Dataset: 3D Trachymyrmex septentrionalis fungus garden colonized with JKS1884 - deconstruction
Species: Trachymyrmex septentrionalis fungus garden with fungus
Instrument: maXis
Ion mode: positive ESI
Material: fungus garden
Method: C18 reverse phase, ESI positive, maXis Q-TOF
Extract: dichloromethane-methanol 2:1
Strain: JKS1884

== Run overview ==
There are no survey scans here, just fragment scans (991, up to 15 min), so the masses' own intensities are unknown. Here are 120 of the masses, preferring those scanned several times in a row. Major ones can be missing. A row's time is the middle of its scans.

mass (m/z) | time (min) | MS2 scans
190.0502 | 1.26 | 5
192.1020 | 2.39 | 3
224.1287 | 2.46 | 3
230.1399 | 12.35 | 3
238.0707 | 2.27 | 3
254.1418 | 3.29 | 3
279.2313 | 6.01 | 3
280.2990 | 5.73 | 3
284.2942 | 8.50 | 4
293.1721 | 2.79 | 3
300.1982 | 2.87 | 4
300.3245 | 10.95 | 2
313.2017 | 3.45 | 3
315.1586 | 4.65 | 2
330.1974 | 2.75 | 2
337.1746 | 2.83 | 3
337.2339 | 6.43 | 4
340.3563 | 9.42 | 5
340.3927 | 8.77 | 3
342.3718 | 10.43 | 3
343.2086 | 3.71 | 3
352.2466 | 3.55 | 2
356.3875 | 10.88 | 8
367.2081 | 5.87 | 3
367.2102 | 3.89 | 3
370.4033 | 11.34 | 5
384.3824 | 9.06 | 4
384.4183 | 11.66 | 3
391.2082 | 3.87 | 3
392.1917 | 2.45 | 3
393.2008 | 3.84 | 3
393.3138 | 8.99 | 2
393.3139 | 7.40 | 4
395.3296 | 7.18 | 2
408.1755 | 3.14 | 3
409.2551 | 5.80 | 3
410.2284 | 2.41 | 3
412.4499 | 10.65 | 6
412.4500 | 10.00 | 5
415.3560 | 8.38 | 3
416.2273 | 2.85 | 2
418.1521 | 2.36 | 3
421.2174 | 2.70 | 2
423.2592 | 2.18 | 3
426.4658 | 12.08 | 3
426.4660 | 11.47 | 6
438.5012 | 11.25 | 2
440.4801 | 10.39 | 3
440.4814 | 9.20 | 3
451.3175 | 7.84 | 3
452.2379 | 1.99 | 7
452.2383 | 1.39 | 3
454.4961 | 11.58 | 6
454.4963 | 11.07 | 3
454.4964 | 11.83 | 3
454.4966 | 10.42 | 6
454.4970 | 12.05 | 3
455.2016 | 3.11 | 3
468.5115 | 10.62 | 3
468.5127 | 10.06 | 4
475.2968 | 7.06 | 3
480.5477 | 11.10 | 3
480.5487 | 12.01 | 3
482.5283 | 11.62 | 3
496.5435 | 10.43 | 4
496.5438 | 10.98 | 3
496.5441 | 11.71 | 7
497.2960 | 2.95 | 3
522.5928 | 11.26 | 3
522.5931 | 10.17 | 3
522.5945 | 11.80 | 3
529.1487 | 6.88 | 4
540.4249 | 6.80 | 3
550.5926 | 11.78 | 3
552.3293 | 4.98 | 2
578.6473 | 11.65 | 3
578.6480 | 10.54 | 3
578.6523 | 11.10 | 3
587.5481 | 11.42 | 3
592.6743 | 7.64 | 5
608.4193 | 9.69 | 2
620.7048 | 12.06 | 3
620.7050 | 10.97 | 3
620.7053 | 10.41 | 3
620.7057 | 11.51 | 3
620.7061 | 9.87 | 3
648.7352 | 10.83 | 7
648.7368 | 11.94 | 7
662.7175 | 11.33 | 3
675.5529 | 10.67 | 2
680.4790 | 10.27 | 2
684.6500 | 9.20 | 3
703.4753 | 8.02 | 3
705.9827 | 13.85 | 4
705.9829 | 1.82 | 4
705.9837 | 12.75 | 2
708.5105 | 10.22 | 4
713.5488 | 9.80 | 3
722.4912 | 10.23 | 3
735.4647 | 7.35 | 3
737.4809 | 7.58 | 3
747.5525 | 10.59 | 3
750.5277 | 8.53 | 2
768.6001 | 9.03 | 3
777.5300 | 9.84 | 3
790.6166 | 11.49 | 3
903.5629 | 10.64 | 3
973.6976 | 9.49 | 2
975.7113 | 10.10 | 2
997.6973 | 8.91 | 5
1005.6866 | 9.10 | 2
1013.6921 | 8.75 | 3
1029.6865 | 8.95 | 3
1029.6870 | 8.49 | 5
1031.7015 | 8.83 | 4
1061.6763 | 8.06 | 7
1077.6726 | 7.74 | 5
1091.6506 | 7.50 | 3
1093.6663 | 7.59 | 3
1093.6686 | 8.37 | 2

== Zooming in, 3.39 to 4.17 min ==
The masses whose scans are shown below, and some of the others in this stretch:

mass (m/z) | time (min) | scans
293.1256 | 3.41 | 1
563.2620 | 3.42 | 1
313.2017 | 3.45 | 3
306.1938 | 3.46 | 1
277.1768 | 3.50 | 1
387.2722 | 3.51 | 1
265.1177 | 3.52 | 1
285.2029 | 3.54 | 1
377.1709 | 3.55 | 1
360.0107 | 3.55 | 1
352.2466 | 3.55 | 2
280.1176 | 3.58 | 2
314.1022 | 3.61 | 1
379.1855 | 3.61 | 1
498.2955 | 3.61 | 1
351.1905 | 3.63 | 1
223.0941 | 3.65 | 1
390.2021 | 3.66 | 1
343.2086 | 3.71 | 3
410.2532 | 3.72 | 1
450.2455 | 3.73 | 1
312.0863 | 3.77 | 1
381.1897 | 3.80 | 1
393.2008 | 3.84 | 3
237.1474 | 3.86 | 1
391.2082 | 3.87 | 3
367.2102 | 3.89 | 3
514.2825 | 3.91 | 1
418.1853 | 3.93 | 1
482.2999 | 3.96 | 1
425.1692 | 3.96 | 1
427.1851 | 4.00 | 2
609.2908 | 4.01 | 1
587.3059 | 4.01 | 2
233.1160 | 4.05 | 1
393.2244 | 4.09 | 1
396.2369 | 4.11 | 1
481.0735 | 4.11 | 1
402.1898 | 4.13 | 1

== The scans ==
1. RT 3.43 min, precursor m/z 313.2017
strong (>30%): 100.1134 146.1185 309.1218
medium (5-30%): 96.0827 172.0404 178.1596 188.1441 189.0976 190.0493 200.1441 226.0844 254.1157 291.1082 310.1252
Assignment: Low-mass fragments fit 146.1185 C7H16NO2+. No formula scored well. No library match.

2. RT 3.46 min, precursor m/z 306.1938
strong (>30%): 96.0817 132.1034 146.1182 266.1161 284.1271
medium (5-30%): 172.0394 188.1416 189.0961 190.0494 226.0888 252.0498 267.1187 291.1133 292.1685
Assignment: Low-mass fragments fit 146.1182 C7H16NO2+, 96.0817 C6H10N+. No formula scored well. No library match.

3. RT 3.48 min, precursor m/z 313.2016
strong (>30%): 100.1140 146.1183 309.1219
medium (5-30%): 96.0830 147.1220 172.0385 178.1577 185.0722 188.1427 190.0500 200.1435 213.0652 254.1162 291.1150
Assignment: Low-mass fragments fit 146.1183 C7H16NO2+. No formula scored well. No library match.

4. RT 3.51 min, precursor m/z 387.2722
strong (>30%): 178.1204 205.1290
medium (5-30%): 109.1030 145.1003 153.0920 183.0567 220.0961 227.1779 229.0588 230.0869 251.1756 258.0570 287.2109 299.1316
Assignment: Ion formula C20H36N4NaO2+; adduct and structure open. A better scan would help confirm this. Some main peaks are unassigned, so the spectrum may be mixed.

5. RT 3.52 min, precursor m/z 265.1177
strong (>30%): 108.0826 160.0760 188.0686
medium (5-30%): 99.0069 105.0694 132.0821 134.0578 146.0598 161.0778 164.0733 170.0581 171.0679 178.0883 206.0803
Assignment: Ion formula probably C13H17N2O4+.
Assigned peaks:
- 99.0069 C4H3O3+ (C9H14N2O lost)
- 105.0694 C8H9+ (C5H8N2O4 lost)
- 146.0598 C9H8NO+ (C4H9NO3 lost)
- 160.0760 C10H10NO+ (C3H7NO3 lost)
- 170.0581 C8H10O4+•

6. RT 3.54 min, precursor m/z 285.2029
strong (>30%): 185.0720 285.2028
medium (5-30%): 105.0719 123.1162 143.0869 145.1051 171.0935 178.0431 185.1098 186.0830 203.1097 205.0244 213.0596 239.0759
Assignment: No formula scored well. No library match.

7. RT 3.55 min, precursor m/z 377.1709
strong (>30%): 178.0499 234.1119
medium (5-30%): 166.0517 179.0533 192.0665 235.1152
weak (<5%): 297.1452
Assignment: Ion C19H25N2O6+, likely [M+H]+ of C19H24N2O6; structure open.
Structure candidates for C19H24N2O6 [M+H]+, most likely first:
- CC(C)CC(C(=O)N1CCCC1C(=O)O)N1Cc2c(O)cc(O)cc2C1=O (in silico) 0.18
- other 0.82
Assigned peaks:
- 178.0499 C9H8NO3+ (C10H17NO3 lost)
- 192.0665 C10H10NO3+ (C9H15NO3 lost)
- 234.1119 C13H16NO3+ (C6H9NO3 lost)

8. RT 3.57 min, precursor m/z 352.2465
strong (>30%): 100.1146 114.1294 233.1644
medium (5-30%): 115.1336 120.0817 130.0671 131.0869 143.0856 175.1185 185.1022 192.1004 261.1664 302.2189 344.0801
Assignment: Ion formula probably C20H34NO4+. A better scan would help confirm this. Some main peaks are unassigned, so the spectrum may be mixed.

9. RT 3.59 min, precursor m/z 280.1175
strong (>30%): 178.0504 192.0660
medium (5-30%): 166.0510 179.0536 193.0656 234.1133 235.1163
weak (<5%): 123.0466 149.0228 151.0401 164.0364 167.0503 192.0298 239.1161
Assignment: Ion C14H18NO5+, likely [M+H]+ of C14H17NO5; structure open.
Structure candidates for C14H17NO5 [M+H]+, most likely first:
- CC(C)CC(C(=O)O)N1Cc2c(O)cc(O)cc2C1=O (in silico) 0.22
- other 0.78
Assigned peaks:
- 166.0510 C8H8NO3+ (C6H10O2 lost)
- 178.0504 C9H8NO3+ (C5H10O2 lost)
- 192.0660 C10H10NO3+ (C4H8O2 lost)
- 234.1133 C13H16NO3+ (CH2O2 lost)

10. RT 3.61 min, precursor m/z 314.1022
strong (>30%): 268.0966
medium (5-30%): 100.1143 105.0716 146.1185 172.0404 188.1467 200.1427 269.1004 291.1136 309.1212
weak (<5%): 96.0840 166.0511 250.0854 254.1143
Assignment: Ion C17H16NO5+, likely [M+H]+ of C17H15NO5; structure open.
Structure candidates for C17H15NO5 [M+H]+, most likely first:
- O=C(O)C(Cc1ccccc1)N1Cc2c(O)cc(O)cc2C1=O (in silico) 0.19
- other 0.81
Assigned peaks:
- 172.0404 C10H6NO2+ (C7H10O3 lost)
- 250.0854 C16H12NO2+ (CH2O2 + H2O lost)
- 268.0966 C16H14NO3+ (CH2O2 lost)

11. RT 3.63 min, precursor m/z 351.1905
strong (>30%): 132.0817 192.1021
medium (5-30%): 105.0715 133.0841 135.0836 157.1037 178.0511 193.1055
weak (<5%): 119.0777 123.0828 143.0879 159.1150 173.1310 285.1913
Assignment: Ion formula probably C18H27N2O5+. A better scan would help confirm this.
Structure candidates for C18H26N2O5 [M+H]+, most likely first:
- CC(C)CC(NC(=O)C(Cc1ccccc1)NCCC(=O)O)C(=O)O 0.15
- other 0.85
Assigned peaks:
- 132.0817 C9H10N+
- 178.0511 C9H8NO3+ (C9H19NO2 lost)
- 192.1021 C11H14NO2+ (C7H13NO3 lost)

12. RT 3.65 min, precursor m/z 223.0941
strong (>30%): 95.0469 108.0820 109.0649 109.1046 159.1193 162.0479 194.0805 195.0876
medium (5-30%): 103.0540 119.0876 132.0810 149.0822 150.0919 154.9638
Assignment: Low-mass fragments fit 150.0919 C9H12NO+, 132.0810 C9H10N+. No formula scored well. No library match.

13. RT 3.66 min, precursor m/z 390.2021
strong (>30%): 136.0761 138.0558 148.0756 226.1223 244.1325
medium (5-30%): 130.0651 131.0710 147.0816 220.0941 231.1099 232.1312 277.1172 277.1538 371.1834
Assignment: Ion formula probably C20H28N3O5+.
Structure candidates for C20H27N3O5 [M+H]+, most likely first:
- Solitumidine D, C=CC(C)(C)C(=O)Nc1ccccc1C(=O)CCNC(=O)CCC(N)C(=O)O 0.19
- other 0.81
Assigned peaks:
- 130.0651 C9H8N+
- 131.0710 C6H11O3+
- 136.0761 C8H10NO+
- 138.0558 C7H8NO2+
- 147.0816 C10H11O+
- 148.0756 C9H10NO+
- 220.0941 C7H14N3O5+ (C13H14 lost)
- 226.1223 C15H16NO+ (C5H12N2O4 lost)
- 244.1325 C15H18NO2+ (C5H10N2O3 lost)
- 277.1172 C14H17N2O4+ (C6H11NO lost)
- 277.1538 C15H21N2O3+ (C5H7NO2 lost)
- 371.1834 C20H25N3O4+•

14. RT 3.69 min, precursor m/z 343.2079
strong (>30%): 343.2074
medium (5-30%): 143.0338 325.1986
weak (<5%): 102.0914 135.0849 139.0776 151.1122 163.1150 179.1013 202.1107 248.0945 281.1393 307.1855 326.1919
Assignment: Ion formula probably C16H32NaO6+. A better scan would help confirm this.

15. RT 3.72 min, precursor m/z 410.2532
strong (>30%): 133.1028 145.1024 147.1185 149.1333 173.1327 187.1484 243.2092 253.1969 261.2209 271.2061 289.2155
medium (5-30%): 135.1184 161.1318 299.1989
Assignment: Ion formula probably C22H36NO6+.
Assigned peaks:
- 145.1024 C11H13+
- 149.1333 C11H17+
- 161.1318 C12H17+
- 173.1327 C13H17+
- 187.1484 C14H19+
- 253.1969 C19H25+
- 261.2209 C18H29O+ (C4H7NO5 lost)
- 271.2061 C19H27O+ (C3H9NO5 lost)
- 289.2155 C19H29O2+ (C3H7NO4 lost)

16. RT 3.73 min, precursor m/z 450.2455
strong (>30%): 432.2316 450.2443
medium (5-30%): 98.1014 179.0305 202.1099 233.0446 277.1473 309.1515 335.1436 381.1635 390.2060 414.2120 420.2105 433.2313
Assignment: Ion formula probably C22H37NNaO7+. A better scan would help confirm this.

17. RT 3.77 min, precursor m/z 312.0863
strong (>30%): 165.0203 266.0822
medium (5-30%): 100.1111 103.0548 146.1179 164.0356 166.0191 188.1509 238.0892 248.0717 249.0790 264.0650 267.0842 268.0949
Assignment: Ion C17H14NO5+, likely [M+H]+ of C17H13NO5; structure open.
Structure candidates for C17H13NO5 [M+H]+, most likely first:
- Phthalyltyrosine, O=C(O)C(Cc1ccc(O)cc1)N1C(=O)c2ccccc2C1=O 0.21
- other 0.79
Assigned peaks:
- 103.0548 C8H7+
- 248.0717 C16H10NO2+ (CH2O2 + H2O lost)
- 249.0790 C16H11NO2+•
- 264.0650 C16H10NO3+ (CH4O2 lost)
- 266.0822 C16H12NO3+ (CH2O2 lost)

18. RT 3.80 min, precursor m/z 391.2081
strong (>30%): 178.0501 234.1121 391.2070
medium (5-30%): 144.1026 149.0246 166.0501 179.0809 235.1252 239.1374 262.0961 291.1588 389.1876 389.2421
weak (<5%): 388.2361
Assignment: Ion formula probably C18H27N6O4+.
Assigned peaks:
- 144.1026 C7H14NO2+
- 166.0501 C8H8NO3+
- 178.0501 C9H8NO3+
- 234.1121 C13H16NO3+ (C5H11N5O lost)
- 391.2070 C18H27N6O4+ precursor

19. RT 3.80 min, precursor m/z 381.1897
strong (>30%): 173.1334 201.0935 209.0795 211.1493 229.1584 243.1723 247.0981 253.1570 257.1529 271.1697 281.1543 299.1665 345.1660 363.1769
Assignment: Ion C20H29O7+, likely [M+H]+ of C20H28O7; structure open.

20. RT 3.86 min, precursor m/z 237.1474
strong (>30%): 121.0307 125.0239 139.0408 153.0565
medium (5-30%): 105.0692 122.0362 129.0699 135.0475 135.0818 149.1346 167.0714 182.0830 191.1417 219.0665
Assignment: Ion C14H21O3+, likely [M+H]+ of C14H20O3; structure open. Some main peaks are unassigned, so the spectrum may be mixed.

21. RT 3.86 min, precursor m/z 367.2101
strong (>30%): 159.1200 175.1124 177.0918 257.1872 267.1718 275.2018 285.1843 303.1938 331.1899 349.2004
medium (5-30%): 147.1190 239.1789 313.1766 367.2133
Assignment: Ion formula C20H31O6+; adduct and structure open.

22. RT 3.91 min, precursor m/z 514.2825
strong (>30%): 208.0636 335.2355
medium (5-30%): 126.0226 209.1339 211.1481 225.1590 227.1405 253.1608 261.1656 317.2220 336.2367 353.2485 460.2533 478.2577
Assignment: Ion C26H44NO7S+, likely [M+H]+ of C26H43NO7S; structure open.

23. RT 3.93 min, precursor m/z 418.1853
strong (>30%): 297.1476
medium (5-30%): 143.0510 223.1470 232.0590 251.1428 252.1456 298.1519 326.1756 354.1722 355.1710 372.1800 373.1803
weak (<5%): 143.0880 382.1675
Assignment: Ion C22H28NO7+, likely [M+H]+ of C22H27NO7; structure open.
Assigned peaks:
- 251.1428 C18H19O+ (C4H9NO6 lost)
- 297.1476 C19H21O3+ (C3H7NO4 lost)
- 326.1756 C20H24NO3+ (C2H4O4 lost)
- 354.1722 C21H24NO4+ (CH2O2 + H2O lost)
- 372.1800 C21H26NO5+ (CH2O2 lost)

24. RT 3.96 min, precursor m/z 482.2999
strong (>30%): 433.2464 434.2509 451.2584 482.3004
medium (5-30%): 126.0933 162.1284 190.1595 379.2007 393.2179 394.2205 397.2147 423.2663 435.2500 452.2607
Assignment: Ion formula probably C28H40N3O4+.

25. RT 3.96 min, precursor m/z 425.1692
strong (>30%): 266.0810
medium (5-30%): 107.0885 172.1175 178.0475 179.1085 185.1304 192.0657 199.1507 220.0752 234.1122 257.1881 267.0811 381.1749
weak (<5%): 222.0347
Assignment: Ion formula probably C23H25N2O6+.
Assigned peaks:
- 192.0657 C10H10NO3+
- 220.0752 C15H10NO+
- 234.1122 C13H16NO3+ (C10H9NO3 lost)
- 266.0810 C16H12NO3+ (C7H13NO3 lost)
- 267.0811 C20H11O+

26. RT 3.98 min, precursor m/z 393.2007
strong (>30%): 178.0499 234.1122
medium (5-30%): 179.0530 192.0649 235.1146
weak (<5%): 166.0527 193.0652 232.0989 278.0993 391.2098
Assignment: Ion formula probably C20H29N2O6+.
Assigned peaks:
- 178.0499 C9H8NO3+
- 192.0649 C10H10NO3+
- 234.1122 C13H16NO3+ (C7H13NO3 lost)

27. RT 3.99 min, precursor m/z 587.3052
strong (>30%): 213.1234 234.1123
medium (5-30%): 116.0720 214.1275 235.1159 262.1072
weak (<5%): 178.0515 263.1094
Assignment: Ion formula probably C30H43N4O8+. Another ion of the same compound would help confirm this.
Assigned peaks:
- 213.1234 C10H17N2O3+
- 234.1123 C13H16NO3+
- 262.1072 C14H16NO4+

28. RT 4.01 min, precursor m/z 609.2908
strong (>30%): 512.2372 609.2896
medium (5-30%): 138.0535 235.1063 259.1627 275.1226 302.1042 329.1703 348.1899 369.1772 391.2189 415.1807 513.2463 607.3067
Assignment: Ion C30H42N4NaO8+, likely [M+Na]+ of C30H42N4O8; structure open. A better scan would help confirm this.
Assigned peaks:
- 138.0535 C5H9NNaO2+
- 235.1063 C10H16N2NaO3+
- 259.1627 C10H24N2NaO4+
- 275.1226 C9H20N2NaO6+
- 302.1042 C16H16NO5+
- 348.1899 C16H27N3NaO4+
- 609.2896 C30H42N4NaO8+ precursor

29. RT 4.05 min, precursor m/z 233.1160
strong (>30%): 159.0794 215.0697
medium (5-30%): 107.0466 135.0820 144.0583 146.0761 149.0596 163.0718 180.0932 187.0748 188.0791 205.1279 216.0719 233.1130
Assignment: Ion formula probably C14H17O3+. A better scan would help confirm this. Some main peaks are unassigned, so the spectrum may be mixed.

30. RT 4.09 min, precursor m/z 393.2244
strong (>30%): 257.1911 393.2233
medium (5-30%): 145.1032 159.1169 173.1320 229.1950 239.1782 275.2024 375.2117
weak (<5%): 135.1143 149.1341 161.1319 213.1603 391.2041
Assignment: Ion C20H34NaO6+, likely [M+Na]+ of C20H34O6; structure open.
Structure candidates for C20H34O6 [M+Na]+, most likely first:
- grayanotoxin III, CC1(O)CC23CC(O)C4(O)C(CC(O)C4(C)C)C(C)(O)C2CCC1C3O 0.18
- CC1(O)CC23CC1CCC2C(C)(O)C1CC(O)C(C)(C)C1(O)C(O)C3O 0.04
- CC1(O)C2CCC3(O)CC2(CC(O)C2(O)C1CC(O)C2(C)C)CC3(C)O 0.04
- CC1CCC2C(C)(CO)C(O)CCC2(C)C12CCC(CO)(CC(=O)O)O2 0.03
- other 0.71
Assigned peaks:
- 159.1169 C12H15+
- 161.1319 C12H17+
- 173.1320 C13H17+
- 229.1950 C17H25+
- 257.1911 C18H25O+
- 275.2024 C18H27O2+
- 393.2233 C20H34NaO6+ precursor

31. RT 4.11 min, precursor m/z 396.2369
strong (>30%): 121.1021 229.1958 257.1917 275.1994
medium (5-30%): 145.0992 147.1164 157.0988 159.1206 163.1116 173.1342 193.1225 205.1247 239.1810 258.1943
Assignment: Ion formula probably C21H34NO6+.
Assigned peaks:
- 121.1021 C9H13+
- 147.1164 C11H15+
- 163.1116 C11H15O+
- 193.1225 C12H17O2+
- 229.1958 C17H25+ (C4H9NO6 lost)
- 239.1810 C18H23+
- 257.1917 C18H25O+ (C3H9NO5 lost)

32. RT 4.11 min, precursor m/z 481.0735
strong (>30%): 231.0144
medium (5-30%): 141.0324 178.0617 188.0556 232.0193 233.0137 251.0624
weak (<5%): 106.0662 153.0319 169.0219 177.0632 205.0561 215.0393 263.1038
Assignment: Ion C20H21N2O8S2+, likely [M+H]+ of C20H20N2O8S2; structure open.
Structure candidates for C20H20N2O8S2 [M+H]+, most likely first:
- Gliovirin, COc1ccc(C2SSC34CC56OC5C=CC(O)C6ON3C(=O)C2NC4=O)c(O)c1OC 0.17
- COc1ccc(C2SC3NC(=O)C4(CC56OC5C=CC(O)C6ON4C3=O)S2)c(O)c1OC 0.06
- other 0.77
Assigned peaks:
- 141.0324 C2H9N2O3S+
- 251.0624 C12H13NO3S+•
- 263.1038 C13H15N2O4+

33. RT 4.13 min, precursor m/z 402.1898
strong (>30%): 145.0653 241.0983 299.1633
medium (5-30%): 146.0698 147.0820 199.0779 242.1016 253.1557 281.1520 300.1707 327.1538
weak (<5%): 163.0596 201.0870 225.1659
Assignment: Ion formula probably C22H28NO6+. This spectrum alone may not be enough to confirm it.
Assigned peaks:
- 145.0653 C10H9O+
- 163.0596 C6H11O5+
- 299.1633 C19H23O3+ (C3H5NO3 lost)

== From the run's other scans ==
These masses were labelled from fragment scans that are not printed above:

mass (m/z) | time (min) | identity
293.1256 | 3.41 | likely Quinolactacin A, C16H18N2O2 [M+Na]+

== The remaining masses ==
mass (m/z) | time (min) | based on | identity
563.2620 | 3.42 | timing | probably [2M+Na]+ of the molecule that gives 293.1256 (likely Quinolactacin A)
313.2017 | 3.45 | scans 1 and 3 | unlabelled
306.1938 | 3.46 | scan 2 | unlabelled
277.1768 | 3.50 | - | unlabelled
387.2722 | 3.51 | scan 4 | probably C20H36N4NaO2+ (the spectrum may be mixed)
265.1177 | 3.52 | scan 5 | tentatively C13H17N2O4+
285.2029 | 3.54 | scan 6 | unlabelled
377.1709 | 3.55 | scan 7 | probably C19H24N2O6 [M+H]+
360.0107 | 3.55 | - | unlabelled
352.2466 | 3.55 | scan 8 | tentatively C20H34NO4+ (the spectrum may be mixed)
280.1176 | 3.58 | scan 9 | probably C14H17NO5 [M+H]+
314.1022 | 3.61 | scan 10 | probably C17H15NO5 [M+H]+
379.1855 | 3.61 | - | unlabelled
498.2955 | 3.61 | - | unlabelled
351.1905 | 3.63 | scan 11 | tentatively C18H27N2O5+
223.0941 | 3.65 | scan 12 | unlabelled
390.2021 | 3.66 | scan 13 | tentatively C20H28N3O5+
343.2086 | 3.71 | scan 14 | tentatively C16H32NaO6+
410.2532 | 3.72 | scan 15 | tentatively C22H36NO6+
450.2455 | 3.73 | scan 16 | tentatively C22H37NNaO7+
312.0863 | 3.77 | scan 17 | probably C17H13NO5 [M+H]+
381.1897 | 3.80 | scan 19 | probably C20H28O7 [M+H]+
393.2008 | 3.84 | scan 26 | tentatively C20H29N2O6+
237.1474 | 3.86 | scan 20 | probably C14H20O3 [M+H]+ (the spectrum may be mixed)
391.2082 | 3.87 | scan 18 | tentatively C18H27N6O4+
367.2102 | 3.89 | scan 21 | probably C20H31O6+
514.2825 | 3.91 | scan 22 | probably C26H43NO7S [M+H]+
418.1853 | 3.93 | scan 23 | probably C22H27NO7 [M+H]+
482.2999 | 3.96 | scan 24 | tentatively C28H40N3O4+
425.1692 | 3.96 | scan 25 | tentatively C23H25N2O6+
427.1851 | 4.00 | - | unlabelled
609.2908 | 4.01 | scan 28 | probably C30H42N4O8 [M+Na]+
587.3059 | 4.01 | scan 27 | tentatively C30H43N4O8+
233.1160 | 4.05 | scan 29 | tentatively C14H17O3+ (the spectrum may be mixed)
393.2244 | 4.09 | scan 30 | probably C20H34O6 [M+Na]+
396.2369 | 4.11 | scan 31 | tentatively C21H34NO6+
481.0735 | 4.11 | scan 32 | probably C20H20N2O8S2 [M+H]+
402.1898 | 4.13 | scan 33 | tentatively C22H28NO6+

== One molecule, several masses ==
- At 3.41 min, 2 masses probably come from one molecule, likely Quinolactacin A (C16H18N2O2): 293.1256 [M+Na]+ and 563.2620 [2M+Na]+.